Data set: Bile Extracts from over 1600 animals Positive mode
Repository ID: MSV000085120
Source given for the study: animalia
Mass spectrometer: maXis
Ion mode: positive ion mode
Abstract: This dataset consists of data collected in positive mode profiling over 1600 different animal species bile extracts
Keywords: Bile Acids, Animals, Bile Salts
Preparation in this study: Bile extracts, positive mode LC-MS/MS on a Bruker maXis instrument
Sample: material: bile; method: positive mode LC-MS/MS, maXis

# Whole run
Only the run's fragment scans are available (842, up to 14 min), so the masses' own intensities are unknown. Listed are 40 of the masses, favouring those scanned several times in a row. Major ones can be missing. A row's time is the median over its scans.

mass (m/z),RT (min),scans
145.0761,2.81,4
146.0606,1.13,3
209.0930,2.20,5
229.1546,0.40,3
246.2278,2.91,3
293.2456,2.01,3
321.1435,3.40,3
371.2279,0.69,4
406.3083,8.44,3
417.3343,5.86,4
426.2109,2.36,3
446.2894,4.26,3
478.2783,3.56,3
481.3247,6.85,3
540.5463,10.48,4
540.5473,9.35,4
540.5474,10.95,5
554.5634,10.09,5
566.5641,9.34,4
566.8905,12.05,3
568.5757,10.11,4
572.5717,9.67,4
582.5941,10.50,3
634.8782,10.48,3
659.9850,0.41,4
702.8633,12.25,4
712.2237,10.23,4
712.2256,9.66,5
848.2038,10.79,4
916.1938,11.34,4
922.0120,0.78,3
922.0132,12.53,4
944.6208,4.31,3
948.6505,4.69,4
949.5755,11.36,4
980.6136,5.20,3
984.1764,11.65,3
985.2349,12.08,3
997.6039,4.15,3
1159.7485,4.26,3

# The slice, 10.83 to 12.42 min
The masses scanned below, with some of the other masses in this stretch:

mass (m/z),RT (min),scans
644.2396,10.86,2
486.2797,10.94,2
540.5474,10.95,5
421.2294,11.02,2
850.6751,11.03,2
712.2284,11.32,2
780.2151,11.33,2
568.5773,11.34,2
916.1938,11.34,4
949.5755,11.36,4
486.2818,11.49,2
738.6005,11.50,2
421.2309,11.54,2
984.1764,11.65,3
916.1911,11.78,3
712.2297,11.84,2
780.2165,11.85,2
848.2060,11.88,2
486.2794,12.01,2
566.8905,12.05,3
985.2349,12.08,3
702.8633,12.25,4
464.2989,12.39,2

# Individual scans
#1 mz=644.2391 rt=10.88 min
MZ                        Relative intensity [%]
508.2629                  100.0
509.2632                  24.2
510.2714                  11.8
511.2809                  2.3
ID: Formula candidates: C25H42NO18+ 0.47.

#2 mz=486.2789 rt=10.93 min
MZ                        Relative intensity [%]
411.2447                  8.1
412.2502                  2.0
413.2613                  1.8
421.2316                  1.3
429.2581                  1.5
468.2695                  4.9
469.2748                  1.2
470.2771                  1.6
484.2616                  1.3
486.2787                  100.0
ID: Ion C26H41NNaO6+, likely [M+Na]+ of C26H41NO6; structure open.

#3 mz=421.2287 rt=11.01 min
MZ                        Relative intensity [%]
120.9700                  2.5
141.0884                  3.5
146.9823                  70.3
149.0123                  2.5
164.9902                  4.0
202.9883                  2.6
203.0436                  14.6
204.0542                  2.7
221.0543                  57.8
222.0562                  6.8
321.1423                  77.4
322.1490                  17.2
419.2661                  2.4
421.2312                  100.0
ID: Ion C18H39NaO7P+, likely [M+Na]+ of C18H39O7P; structure open.
Chance of each structure for C18H39O7P [M+Na]+:
  Tri(butoxyethyl)phosphate, CCCCOCCOP(=O)(OCCOCCCC)OCCOCCCC (0.17)
  none of these (0.83)
Assigned peaks:
  141.0884 C6H14NaO2+
  146.9823 C2H5NaO4P+
  203.0436 C6H13NaO4P+
  221.0543 C6H15NaO5P+
  321.1423 C12H27NaO6P+
  421.2312 C18H39NaO7P+ (precursor)

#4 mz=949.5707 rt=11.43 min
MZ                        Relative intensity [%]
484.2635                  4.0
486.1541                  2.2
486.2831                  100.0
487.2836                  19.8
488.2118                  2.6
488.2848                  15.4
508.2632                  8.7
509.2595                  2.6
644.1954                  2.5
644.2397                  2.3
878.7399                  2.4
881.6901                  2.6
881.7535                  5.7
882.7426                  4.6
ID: Ion C52H82N2NaO12+, likely [2M+Na]+ of C26H41NO6; structure open. This ion alone may not settle the call.

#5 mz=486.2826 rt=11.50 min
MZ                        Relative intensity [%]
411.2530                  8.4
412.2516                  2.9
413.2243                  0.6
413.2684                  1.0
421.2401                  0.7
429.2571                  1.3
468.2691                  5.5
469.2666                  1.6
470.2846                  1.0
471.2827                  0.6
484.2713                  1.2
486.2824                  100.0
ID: Ion C26H41NNaO6+, likely [M+Na]+ of C26H41NO6; structure open.
Chance of each structure for C26H41NO6 [M+Na]+:
  7-oxo-glycodeoxycholate, CC(CCC(=O)NCC(=O)O)C1CCC2C3C(=O)CC4CC(O)CCC4(C)C3CC(O)C12C (0.11)
  none of these (0.89)
Assigned peaks:
  412.2516 C25H34NO4+
  429.2571 C24H38NaO5+ (loss of C2H3NO)
  468.2691 C26H39NNaO5+ (loss of H2O)
  486.2824 C26H41NNaO6+ (precursor)

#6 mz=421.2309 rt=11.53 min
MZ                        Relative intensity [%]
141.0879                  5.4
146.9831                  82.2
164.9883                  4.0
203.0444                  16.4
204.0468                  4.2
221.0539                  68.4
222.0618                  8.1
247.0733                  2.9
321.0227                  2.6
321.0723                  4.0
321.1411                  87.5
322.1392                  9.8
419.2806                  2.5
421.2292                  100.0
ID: Ion C18H39NaO7P+, likely [M+Na]+ of C18H39O7P; structure open.
Chance of each structure for C18H39O7P [M+Na]+:
  Tri(butoxyethyl)phosphate, CCCCOCCOP(=O)(OCCOCCCC)OCCOCCCC (0.17)
  none of these (0.83)
Assigned peaks:
  141.0879 C6H14NaO2+
  221.0539 C6H15NaO5P+
  321.1411 C12H27NaO6P+
  421.2292 C18H39NaO7P+ (precursor)

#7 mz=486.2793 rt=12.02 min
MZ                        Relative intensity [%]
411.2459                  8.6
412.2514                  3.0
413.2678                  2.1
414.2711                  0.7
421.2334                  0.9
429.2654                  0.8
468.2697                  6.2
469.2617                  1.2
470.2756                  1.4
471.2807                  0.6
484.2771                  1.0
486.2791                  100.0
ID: Ion C26H41NNaO6+, likely [M+Na]+ of C26H41NO6; structure open.
Chance of each structure for C26H41NO6 [M+Na]+:
  7-oxo-glycodeoxycholate, CC(CCC(=O)NCC(=O)O)C1CCC2C3C(=O)CC4CC(O)CCC4(C)C3CC(O)C12C (0.11)
  none of these (0.89)
Assigned peaks:
  411.2459 C24H36NaO4+ (loss of C2H5NO2)
  429.2654 C26H37O5+
  468.2697 C26H39NNaO5+ (loss of H2O)
  486.2791 C26H41NNaO6+ (precursor)

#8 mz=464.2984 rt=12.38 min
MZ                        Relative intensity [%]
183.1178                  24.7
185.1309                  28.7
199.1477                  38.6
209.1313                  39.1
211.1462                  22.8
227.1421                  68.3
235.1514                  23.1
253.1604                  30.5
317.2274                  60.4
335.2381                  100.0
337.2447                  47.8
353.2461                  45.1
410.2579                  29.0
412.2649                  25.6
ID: Ion C26H42NO6+, likely [M+H]+ of C26H41NO6; structure open.
Chance of each structure for C26H41NO6 [M+H]+:
  7-oxo-glycodeoxycholate, CC(CCC(=O)NCC(=O)O)C1CCC2C3C(=O)CC4CC(O)CCC4(C)C3CC(O)C12C (0.49)
  none of these (0.51)
Assigned peaks:
  183.1178 C14H15+
  185.1309 C14H17+
  199.1477 C15H19+
  209.1313 C16H17+
  211.1462 C16H19+
  227.1421 C16H19O+
  235.1514 C11H23O5+
  253.1604 C18H21O+
  317.2274 C24H29+
  335.2381 C24H31O+
  353.2461 C24H33O2+
  412.2649 C22H38NO6+ (loss of C4H4)

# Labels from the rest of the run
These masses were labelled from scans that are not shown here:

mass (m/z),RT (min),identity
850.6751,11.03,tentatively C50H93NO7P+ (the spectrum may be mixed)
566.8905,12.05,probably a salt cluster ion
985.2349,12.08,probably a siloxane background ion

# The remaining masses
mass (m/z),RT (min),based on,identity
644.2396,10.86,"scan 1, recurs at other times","not assigned (perhaps background, or a peak's tail)"
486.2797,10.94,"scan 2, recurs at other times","probably C26H41NO6 [M+Na]+ (perhaps background, or a peak's tail)"
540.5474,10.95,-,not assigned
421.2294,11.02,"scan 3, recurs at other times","probably C18H39O7P [M+Na]+ (perhaps background, or a peak's tail)"
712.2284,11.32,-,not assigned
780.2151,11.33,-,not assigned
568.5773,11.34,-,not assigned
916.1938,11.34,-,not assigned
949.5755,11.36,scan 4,probably C26H41NO6 [2M+Na]+
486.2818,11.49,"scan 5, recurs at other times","probably C26H41NO6 [M+Na]+ (perhaps background, or a peak's tail)"
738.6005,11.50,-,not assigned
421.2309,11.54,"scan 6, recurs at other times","probably C18H39O7P [M+Na]+ (perhaps background, or a peak's tail)"
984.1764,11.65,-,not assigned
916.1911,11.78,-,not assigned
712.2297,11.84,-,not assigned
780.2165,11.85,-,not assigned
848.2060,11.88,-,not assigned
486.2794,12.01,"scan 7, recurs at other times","probably C26H41NO6 [M+Na]+ (perhaps background, or a peak's tail)"
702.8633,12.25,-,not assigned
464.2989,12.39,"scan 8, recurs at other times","probably C26H41NO6 [M+H]+ (perhaps background, or a peak's tail)"